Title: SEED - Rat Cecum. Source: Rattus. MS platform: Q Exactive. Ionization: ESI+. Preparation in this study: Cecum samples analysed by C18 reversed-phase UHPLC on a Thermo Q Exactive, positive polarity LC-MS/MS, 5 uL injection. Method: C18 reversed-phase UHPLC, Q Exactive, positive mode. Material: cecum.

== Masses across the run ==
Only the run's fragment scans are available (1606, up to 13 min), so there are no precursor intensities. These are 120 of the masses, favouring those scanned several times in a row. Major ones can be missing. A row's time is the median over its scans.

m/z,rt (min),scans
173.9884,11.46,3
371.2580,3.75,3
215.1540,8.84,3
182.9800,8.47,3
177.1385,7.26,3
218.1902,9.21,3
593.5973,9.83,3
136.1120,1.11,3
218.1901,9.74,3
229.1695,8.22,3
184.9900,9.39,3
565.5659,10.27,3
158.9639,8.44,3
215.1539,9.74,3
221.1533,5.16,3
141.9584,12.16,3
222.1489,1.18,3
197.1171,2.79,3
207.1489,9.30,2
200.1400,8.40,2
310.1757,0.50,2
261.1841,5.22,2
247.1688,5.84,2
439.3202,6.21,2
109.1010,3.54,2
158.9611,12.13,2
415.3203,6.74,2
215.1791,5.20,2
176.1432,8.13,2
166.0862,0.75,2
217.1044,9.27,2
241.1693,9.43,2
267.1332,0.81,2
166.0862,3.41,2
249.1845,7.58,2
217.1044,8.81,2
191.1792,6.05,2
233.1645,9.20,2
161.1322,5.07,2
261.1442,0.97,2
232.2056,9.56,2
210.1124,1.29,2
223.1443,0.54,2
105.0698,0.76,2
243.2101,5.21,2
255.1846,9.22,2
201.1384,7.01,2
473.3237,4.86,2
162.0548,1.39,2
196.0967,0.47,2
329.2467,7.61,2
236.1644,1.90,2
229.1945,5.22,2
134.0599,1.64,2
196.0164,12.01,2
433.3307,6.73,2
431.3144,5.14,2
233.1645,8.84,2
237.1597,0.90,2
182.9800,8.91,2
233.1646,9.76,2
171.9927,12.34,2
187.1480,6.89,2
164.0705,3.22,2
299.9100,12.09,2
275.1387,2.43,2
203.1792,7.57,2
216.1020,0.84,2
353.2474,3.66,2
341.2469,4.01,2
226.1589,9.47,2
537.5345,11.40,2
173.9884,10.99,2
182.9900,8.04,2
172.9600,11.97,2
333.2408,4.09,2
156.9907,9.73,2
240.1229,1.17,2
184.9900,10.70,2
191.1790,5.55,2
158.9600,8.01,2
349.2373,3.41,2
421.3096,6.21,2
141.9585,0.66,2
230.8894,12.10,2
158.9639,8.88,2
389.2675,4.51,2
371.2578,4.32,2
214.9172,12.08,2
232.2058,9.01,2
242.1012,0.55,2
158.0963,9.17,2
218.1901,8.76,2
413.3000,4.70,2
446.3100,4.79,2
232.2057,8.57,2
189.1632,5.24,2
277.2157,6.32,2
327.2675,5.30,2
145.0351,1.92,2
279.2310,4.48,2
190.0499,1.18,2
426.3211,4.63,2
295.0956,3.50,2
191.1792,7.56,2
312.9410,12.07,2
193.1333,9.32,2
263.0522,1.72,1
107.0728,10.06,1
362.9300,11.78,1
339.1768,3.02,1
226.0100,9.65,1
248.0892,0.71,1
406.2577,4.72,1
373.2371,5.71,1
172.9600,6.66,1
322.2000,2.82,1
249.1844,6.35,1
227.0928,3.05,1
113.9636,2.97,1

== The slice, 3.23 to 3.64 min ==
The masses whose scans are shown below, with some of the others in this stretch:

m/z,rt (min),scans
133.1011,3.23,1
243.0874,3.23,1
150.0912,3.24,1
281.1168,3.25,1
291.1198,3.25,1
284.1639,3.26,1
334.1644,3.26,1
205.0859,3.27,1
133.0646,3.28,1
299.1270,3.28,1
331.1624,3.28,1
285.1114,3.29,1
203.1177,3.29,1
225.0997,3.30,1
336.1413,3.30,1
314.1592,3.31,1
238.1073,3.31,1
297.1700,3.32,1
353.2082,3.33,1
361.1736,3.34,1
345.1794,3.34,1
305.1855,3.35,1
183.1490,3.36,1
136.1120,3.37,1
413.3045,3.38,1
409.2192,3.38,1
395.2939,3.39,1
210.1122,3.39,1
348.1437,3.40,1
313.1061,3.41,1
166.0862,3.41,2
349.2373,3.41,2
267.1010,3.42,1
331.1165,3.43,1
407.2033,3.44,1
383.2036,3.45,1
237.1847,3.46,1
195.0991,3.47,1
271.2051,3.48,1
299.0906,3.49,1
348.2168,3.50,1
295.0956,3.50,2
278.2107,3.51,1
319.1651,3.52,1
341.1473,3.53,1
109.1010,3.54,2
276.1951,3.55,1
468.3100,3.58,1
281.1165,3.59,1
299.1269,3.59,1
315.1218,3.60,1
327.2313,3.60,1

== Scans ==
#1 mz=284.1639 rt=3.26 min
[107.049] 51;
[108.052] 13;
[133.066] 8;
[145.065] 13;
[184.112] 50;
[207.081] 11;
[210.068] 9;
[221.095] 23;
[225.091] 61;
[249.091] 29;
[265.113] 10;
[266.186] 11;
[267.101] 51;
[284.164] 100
Composition C18H22NO2+; not identified further. (p = 0.98).
Annotated peaks: 107.049 C7H7O+; 133.066 C9H9O+; 145.065 C10H9O+; 184.112 C13H14N+; 207.081 C15H11O+; 210.068 C14H10O2+•; 221.095 C16H13O+; 225.091 C15H13O2+ (loss of C3H9N); 284.164 precursor

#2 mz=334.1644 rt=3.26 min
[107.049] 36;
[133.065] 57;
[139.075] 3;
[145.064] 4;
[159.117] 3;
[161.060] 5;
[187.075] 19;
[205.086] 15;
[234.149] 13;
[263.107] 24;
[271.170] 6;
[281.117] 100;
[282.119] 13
Composition C18H24NO5+; not identified further. (p = 1.00).
Annotated peaks: 107.049 C7H7O+; 133.065 C9H9O+; 145.064 C10H9O+; 161.060 C10H9O2+; 187.075 C12H11O2+; 205.086 C12H13O3+; 234.149 C14H20NO2+; 263.107 C18H15O2+; 281.117 C18H17O3+ (loss of 2 H2O + NH3)

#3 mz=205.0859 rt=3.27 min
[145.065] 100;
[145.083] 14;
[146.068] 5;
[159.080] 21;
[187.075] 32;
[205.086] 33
Composition C12H13O3+; not identified further. (p = 1.00).
Annotated peaks: 145.065 C10H9O+ (loss of C2H4O2); 159.080 C11H11O+ (loss of CH2O2); 187.075 C12H11O2+ (loss of H2O); 205.086 precursor

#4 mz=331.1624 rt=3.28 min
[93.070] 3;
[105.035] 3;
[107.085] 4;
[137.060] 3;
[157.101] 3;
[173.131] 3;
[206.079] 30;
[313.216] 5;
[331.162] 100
Composition C16H24N2NaO4+; not identified further. (p = 0.91).
Annotated peaks: 93.070 C7H9+; 107.085 C8H11+; 137.060 C8H9O2+; 157.101 C12H13+; 206.079 C9H13NNaO3+; 331.162 precursor

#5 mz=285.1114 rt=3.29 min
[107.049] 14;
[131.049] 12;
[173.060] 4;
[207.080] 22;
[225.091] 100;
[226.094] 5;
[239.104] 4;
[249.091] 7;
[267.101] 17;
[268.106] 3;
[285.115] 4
C17H17O4+; most likely C17H16O4 as [M+H]+. No structure assigned. (p = 0.94).
Annotated peaks: 107.049 C7H7O+; 131.049 C9H7O+; 207.080 C15H11O+ (loss of C2H6O3); 225.091 C15H13O2+ (loss of C2H4O2); 249.091 C17H13O2+ (loss of 2 H2O); 267.101 C17H15O3+ (loss of H2O)

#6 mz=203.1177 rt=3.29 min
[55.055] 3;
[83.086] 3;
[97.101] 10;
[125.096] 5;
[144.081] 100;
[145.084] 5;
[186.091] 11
C12H15N2O+; most likely C12H14N2O as [M+H]+. No structure assigned. (p = 0.95).
Structure candidates for C12H14N2O [M+H]+, most likely first: N-Acetyltryptamine, CC(=O)NCCc1c[nH]c2ccccc12: 0.19; none of these: 0.81
Annotated peaks: 125.096 C8H13O+ (loss of C4H2N2); 144.081 C10H10N+ (loss of C2H5NO); 186.091 C12H12NO+ (loss of NH3)

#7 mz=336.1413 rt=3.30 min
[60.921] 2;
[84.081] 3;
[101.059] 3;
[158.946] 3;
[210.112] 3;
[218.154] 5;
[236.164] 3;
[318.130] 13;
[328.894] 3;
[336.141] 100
Tentative composition C15H23NNaO6+. (p = 0.71).
Annotated peaks: 84.081 C5H10N+; 101.059 C5H9O2+; 210.112 C11H16NO3+; 218.154 C14H20NO+; 318.130 C15H21NNaO5+ (loss of H2O); 336.141 precursor

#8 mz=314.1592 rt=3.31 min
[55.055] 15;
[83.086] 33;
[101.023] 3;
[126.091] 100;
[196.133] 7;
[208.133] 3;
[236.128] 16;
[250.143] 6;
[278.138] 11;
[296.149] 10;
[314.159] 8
Composition C15H24NO6+; not identified further. (p = 0.97).
Annotated peaks: 55.055 C4H7+; 83.086 C6H11+; 126.091 C7H12NO+; 196.133 C11H18NO2+; 236.128 C13H18NO3+ (loss of C2H6O3); 250.143 C14H20NO3+ (loss of CH2O2 + H2O); 278.138 C15H20NO4+ (loss of 2 H2O); 296.149 C15H22NO5+ (loss of H2O); 314.159 precursor

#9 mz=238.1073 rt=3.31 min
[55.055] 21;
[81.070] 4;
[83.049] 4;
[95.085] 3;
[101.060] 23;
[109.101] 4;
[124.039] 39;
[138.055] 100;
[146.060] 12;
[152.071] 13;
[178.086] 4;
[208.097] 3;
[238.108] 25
Composition C12H16NO4+; not identified further. (p = 0.99).
Annotated peaks: 55.055 C4H7+; 83.049 C5H7O+; 101.060 C5H9O2+; 109.101 C8H13+; 124.039 C6H6NO2+; 138.055 C7H8NO2+; 146.060 C9H8NO+ (loss of C3H8O3); 152.071 C8H10NO2+ (loss of C4H6O2); 238.108 precursor

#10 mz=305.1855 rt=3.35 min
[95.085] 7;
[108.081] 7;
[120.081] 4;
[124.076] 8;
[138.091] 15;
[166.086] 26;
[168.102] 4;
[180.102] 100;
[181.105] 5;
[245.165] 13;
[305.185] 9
Composition C17H25N2O3+; not identified further. (p = 0.98).
Annotated peaks: 95.085 C7H11+; 108.081 C7H10N+; 124.076 C7H10NO+; 138.091 C8H12NO+; 166.086 C9H12NO2+; 168.102 C9H14NO2+; 180.102 C10H14NO2+; 245.165 C15H21N2O+ (loss of C2H4O2); 305.185 precursor

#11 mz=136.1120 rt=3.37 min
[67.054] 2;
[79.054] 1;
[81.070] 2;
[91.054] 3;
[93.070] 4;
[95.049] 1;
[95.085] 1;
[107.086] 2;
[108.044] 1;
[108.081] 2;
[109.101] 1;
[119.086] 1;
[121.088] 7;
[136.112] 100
Composition C9H14N+; not identified further. (p = 1.00).
Annotated peaks: 67.054 C5H7+ (loss of C4H7N); 79.054 C6H7+ (loss of C3H7N); 81.070 C6H9+ (loss of C3H5N); 91.054 C7H7+ (loss of C2H7N); 93.070 C7H9+ (loss of C2H5N); 95.085 C7H11+ (loss of C2H3N); 107.086 C8H11+ (loss of CH3N); 108.081 C7H10N+ (loss of C2H4); 109.101 C8H13+ (loss of HCN); 119.086 C9H11+ (loss of NH3); 121.088 C8H11N+•; 136.112 precursor

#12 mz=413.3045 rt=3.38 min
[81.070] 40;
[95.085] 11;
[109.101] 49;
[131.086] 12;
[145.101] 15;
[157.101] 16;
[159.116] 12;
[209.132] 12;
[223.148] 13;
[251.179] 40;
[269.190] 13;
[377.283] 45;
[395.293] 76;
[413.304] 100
Composition C27H41O3+; not identified further. (p = 1.00).
Annotated peaks: 81.070 C6H9+; 95.085 C7H11+; 109.101 C8H13+; 131.086 C10H11+; 145.101 C11H13+; 157.101 C12H13+; 159.116 C12H15+; 209.132 C16H17+; 223.148 C17H19+; 251.179 C19H23+; 269.190 C19H25O+; 377.283 C27H37O+ (loss of 2 H2O); 395.293 C27H39O2+ (loss of H2O); 413.304 precursor

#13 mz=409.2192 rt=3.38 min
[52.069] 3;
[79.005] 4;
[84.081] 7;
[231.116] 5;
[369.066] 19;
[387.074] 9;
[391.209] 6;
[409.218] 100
Losses from the precursor: H2O to 391.209. Low-mass fragments fit 84.081 C5H10N+. No formula scored well. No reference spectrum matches.

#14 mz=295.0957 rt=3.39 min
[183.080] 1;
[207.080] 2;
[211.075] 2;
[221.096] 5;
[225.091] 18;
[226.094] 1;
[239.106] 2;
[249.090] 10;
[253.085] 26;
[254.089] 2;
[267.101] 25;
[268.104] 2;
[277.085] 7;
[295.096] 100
Composition C18H15O4+; not identified further. (p = 1.00).
Annotated peaks: 183.080 C13H11O+; 207.080 C15H11O+ (loss of C3H4O3); 211.075 C14H11O2+ (loss of C4H4O2); 221.096 C16H13O+ (loss of C2H2O3); 225.091 C15H13O2+ (loss of C3H2O2); 239.106 C16H15O2+ (loss of C2O2); 249.090 C17H13O2+ (loss of CH2O2); 253.085 C16H13O3+ (loss of C2H2O); 267.101 C17H15O3+ (loss of CO); 277.085 C18H13O3+ (loss of H2O); 295.096 precursor

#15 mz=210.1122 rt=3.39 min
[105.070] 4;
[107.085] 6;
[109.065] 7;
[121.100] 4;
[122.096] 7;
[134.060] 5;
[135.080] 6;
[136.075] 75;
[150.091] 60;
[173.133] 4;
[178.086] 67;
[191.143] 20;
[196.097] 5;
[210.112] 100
C11H16NO3+; most likely C11H15NO3 as [M+H]+. No structure assigned. (p = 0.84).
Annotated peaks: 105.070 C8H9+; 107.085 C8H11+; 109.065 C7H9O+; 121.100 C9H13+ (loss of C2H3NO3); 122.096 C8H12N+ (loss of C3H4O3); 134.060 C8H8NO+ (loss of C3H8O2); 135.080 C9H11O+ (loss of C2H5NO2); 136.075 C8H10NO+ (loss of C3H6O2); 150.091 C9H12NO+ (loss of C2H4O2); 178.086 C10H12NO2+ (loss of CH4O); 196.097 C10H14NO3+ (loss of CH2); 210.112 precursor

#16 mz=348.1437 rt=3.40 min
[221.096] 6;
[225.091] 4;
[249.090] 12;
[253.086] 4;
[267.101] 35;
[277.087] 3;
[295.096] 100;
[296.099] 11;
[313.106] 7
Composition C18H22NO6+; not identified further. (p = 0.99).
Annotated peaks: 221.096 C16H13O+; 225.091 C15H13O2+; 249.090 C17H13O2+; 267.101 C17H15O3+; 295.096 C18H15O4+ (loss of 2 H2O + NH3); 313.106 C18H17O5+ (loss of H2O + NH3)

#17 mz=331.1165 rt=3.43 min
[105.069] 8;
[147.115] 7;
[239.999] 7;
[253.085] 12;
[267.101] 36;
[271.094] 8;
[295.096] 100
C18H19O6+; most likely C18H18O6 as [M+H]+. No structure assigned. (p = 0.94).
Structure candidates for C18H18O6 [M+H]+, most likely first: O=C(O)CCc1ccc(O)c(-c2cc(CCC(=O)O)ccc2O)c1: 0.43; Deoxyfrenolicin, CCCC1OC(CC(=O)O)CC2=C1C(=O)c1c(O)cccc1C2=O: 0.12; CC(=CC(=O)O)c1cc(C(C)=CC(=O)O)cc(C(C)=CC(=O)O)c1: 0.10; lucidumone, CC(=O)C12CCC3C(COC34c3c(O)ccc(O)c3C(=O)C14)C2O: 0.03; none of these: 0.32
Annotated peaks: 105.069 C8H9+; 253.085 C16H13O3+ (loss of C2H6O3); 267.101 C17H15O3+ (loss of CH2O2 + H2O); 295.096 C18H15O4+ (loss of 2 H2O)

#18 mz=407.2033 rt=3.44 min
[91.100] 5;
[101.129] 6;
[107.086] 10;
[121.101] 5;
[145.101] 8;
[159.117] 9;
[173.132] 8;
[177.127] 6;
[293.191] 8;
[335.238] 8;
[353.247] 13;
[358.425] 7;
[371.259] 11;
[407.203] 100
Tentative composition C20H32NaO7+. The call may need more than this one scan.

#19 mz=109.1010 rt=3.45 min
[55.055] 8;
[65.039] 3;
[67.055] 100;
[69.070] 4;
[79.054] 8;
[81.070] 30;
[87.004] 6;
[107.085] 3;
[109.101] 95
Composition C8H13+; not identified further. (p = 1.00).
Annotated peaks: 55.055 C4H7+ (loss of C4H6); 67.055 C5H7+ (loss of C3H6); 69.070 C5H9+ (loss of C3H4); 79.054 C6H7+ (loss of C2H6); 81.070 C6H9+ (loss of C2H4); 109.101 precursor

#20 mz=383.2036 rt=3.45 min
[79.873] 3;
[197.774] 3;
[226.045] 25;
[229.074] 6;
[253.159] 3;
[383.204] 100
Tentative formulas, best first: C24H31O2S+, score 0.22. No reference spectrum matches.

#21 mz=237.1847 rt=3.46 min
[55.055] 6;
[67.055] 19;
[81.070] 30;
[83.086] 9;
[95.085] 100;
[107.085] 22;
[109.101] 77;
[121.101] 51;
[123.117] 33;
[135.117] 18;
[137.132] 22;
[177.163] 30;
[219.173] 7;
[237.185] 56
Composition C15H25O2+; not identified further. (p = 1.00).
Annotated peaks: 55.055 C4H7+; 67.055 C5H7+; 81.070 C6H9+; 83.086 C6H11+; 95.085 C7H11+; 107.085 C8H11+; 109.101 C8H13+; 121.101 C9H13+; 123.117 C9H15+; 135.117 C10H15+; 137.132 C10H17+; 177.163 C13H21+ (loss of C2H4O2); 237.185 precursor

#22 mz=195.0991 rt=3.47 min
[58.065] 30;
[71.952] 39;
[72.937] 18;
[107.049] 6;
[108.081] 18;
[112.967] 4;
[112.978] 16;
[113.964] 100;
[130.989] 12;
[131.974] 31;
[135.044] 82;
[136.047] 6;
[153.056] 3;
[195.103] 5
Low-mass fragments fit 58.065 C3H8N+. No formula scored well. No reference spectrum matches.

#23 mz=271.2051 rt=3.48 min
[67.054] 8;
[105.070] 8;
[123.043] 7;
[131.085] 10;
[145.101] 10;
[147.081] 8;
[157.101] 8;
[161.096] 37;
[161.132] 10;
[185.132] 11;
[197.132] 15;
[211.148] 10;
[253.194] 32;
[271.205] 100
Composition C19H27O+; not identified further. (p = 1.00).
Structure candidates, most likely first: Dehydroepiandrosterone, CC12CCC3C(CC=C4CC(O)CCC43C)C1CCC2=O as [M+H-H2O]+: 0.34; CC12C(=O)CCC1C1CCC3CCCCC3(C)C1CC2=O as [M+H-H2O]+: 0.13; CC12CCC3C(=CC=C4CCCCC43C)C1CCC2=O as [M+H]+: 0.08; CC12CCC3C(CCC4CCCCC43C)C1CC(=O)C2=O as [M+H-H2O]+: 0.08; none of these: 0.37
Annotated peaks: 67.054 C5H7+; 105.070 C8H9+; 131.085 C10H11+; 145.101 C11H13+; 147.081 C10H11O+; 157.101 C12H13+; 161.096 C11H13O+; 161.132 C12H17+; 185.132 C14H17+ (loss of C5H10O); 197.132 C15H17+ (loss of C4H10O); 211.148 C16H19+ (loss of C3H8O); 253.194 C19H25+ (loss of H2O); 271.205 precursor

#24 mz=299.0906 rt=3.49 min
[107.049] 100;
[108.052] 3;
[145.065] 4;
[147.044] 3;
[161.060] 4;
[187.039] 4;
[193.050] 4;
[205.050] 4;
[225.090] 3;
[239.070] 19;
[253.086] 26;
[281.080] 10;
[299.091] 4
Composition C17H15O5+; not identified further. (p = 1.00).
Annotated peaks: 107.049 C7H7O+; 161.060 C10H9O2+; 187.039 C11H7O3+; 193.050 C10H9O4+; 205.050 C11H9O4+ (loss of C6H6O); 239.070 C15H11O3+ (loss of C2H4O2); 253.086 C16H13O3+ (loss of CH2O2); 281.080 C17H13O4+ (loss of H2O); 299.091 precursor

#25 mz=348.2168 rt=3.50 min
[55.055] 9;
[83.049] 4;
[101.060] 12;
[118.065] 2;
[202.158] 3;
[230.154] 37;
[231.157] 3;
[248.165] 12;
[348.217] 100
Tentative composition C20H30NO4+. (p = 0.89).
Annotated peaks: 55.055 C4H7+; 83.049 C5H7O+; 101.060 C5H9O2+; 118.065 C8H8N+; 202.158 C14H20N+; 230.154 C15H20NO+; 248.165 C15H22NO2+; 348.217 precursor

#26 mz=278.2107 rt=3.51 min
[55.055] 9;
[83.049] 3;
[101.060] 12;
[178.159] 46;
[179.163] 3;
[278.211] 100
Composition C17H28NO2+; not identified further. (p = 1.00).
Annotated peaks: 55.055 C4H7+; 83.049 C5H7O+; 101.060 C5H9O2+; 178.159 C12H20N+; 278.211 precursor

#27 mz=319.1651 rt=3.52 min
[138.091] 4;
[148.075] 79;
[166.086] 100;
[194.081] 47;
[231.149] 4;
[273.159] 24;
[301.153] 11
C17H23N2O4+; most likely C17H22N2O4 as [M+H]+. No structure assigned. (p = 0.95).
Annotated peaks: 148.075 C9H10NO+; 166.086 C9H12NO2+; 194.081 C10H12NO3+; 273.159 C16H21N2O2+ (loss of CH2O2); 301.153 C17H21N2O3+ (loss of H2O)

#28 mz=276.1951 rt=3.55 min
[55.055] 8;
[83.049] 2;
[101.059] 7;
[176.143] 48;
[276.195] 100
Composition C17H26NO2+; not identified further. (p = 0.99).
Annotated peaks: 55.055 C4H7+; 101.059 C5H9O2+; 176.143 C12H18N+; 276.195 precursor

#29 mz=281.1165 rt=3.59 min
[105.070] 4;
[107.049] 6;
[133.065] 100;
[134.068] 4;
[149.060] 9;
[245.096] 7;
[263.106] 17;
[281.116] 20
Composition C18H17O3+; not identified further. (p = 0.98).
Annotated peaks: 105.070 C8H9+; 107.049 C7H7O+; 133.065 C9H9O+; 149.060 C9H9O2+; 245.096 C18H13O+ (loss of 2 H2O); 263.106 C18H15O2+ (loss of H2O); 281.116 precursor

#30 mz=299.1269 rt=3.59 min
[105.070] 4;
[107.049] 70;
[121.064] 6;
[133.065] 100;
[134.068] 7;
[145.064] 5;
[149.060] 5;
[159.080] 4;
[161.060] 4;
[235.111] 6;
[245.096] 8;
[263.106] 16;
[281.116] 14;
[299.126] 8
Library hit: Enterolactone; C18H18O4; [M+H]+; O=C1OCC(Cc2cccc(O)c2)C1Cc1cccc(O)c1.
Annotated peaks: 105.070 C8H9+; 107.049 C7H7O+ (piece *Cc1cccc(O)c1); 121.064 C8H9O+; 133.065 C9H9O+; 145.064 C10H9O+; 149.060 C9H9O2+; 159.080 C11H11O+; 161.060 C10H9O2+; 235.111 C17H15O+ (loss of CH2O2 + H2O); 245.096 C18H13O+ (loss of 3 H2O); 263.106 C18H15O2+ (loss of 2 H2O); 281.116 C18H17O3+ (loss of H2O); 299.126 precursor

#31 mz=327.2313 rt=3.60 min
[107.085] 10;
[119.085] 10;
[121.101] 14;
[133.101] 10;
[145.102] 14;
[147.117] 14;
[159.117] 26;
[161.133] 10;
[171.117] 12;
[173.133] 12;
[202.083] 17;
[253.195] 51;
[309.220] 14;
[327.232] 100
Composition C22H31O2+; not identified further. (p = 1.00).
Annotated peaks: 107.085 C8H11+; 119.085 C9H11+; 121.101 C9H13+; 133.101 C10H13+; 145.102 C11H13+; 147.117 C11H15+; 159.117 C12H15+; 161.133 C12H17+; 171.117 C13H15+; 173.133 C13H17+; 253.195 C19H25+ (loss of C3H6O2); 309.220 C22H29O+ (loss of H2O); 327.232 precursor

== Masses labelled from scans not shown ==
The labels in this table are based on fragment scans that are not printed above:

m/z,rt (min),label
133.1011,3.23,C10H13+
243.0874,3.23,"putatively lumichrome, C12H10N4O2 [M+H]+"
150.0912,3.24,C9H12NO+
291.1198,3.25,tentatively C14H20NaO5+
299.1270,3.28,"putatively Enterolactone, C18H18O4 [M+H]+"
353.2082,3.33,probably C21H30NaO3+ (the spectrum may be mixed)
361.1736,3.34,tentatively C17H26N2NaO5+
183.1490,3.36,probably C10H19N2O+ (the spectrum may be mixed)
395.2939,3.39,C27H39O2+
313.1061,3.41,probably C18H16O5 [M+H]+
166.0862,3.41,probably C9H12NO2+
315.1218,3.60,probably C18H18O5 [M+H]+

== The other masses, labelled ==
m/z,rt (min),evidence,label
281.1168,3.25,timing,probably [M+H-H2O]+ of the molecule that gives 299.1270 (putatively Enterolactone)
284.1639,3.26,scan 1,C18H22NO2+
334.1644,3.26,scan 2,C18H24NO5+
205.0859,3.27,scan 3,C12H13O3+
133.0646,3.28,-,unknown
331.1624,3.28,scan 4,C16H24N2NaO4+
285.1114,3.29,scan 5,probably C17H16O4 [M+H]+
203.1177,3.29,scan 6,probably C12H14N2O [M+H]+
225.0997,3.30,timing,probably [M+Na]+ of the molecule that gives 203.1177 (C12H14N2O)
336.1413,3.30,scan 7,tentatively C15H23NNaO6+
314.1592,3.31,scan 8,C15H24NO6+
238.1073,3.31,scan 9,C12H16NO4+
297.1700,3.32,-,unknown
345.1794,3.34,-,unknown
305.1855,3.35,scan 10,C17H25N2O3+
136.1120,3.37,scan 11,C9H14N+
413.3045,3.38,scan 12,C27H41O3+
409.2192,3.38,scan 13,unknown
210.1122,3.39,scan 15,probably C11H15NO3 [M+H]+
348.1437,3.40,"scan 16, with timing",probably [M+NH4]+ of the molecule that gives 331.1165 (C18H18O6)
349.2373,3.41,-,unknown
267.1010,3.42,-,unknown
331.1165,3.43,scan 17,probably C18H18O6 [M+H]+
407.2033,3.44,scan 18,tentatively C20H32NaO7+
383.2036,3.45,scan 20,unknown
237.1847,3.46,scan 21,C15H25O2+
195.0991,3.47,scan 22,unknown
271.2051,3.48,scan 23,C19H27O+
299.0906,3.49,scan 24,C17H15O5+
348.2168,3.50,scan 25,tentatively C20H30NO4+
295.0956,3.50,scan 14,C18H15O4+
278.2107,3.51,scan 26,C17H28NO2+
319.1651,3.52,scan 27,probably C17H22N2O4 [M+H]+
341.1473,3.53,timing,probably [M+Na]+ of the molecule that gives 319.1651 (C17H22N2O4)
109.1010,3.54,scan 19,C8H13+
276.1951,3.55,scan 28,C17H26NO2+
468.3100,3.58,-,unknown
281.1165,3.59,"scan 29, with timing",probably [M+H-H2O]+ of the molecule that gives 299.1269 (putatively Enterolactone)
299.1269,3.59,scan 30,"putatively Enterolactone, C18H18O4 [M+H]+"
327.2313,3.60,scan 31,C22H31O2+

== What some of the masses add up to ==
- At 3.28 min, 2 masses probably come from one molecule, putatively Enterolactone (C18H18O4): 299.1270 [M+H]+ and 281.1168 [M+H-H2O]+.
- At 3.29 min, 2 masses probably come from one molecule, C12H14N2O: 203.1177 [M+H]+ and 225.0997 [M+Na]+.
- At 3.43 min, 2 masses probably come from one molecule, C18H18O6: 331.1165 [M+H]+ and 348.1437 [M+NH4]+.
- At 3.52 min, 2 masses probably come from one molecule, C17H22N2O4: 319.1651 [M+H]+ and 341.1473 [M+Na]+.
- At 3.59 min, 2 masses probably come from one molecule, putatively Enterolactone (C18H18O4): 299.1269 [M+H]+ and 281.1165 [M+H-H2O]+.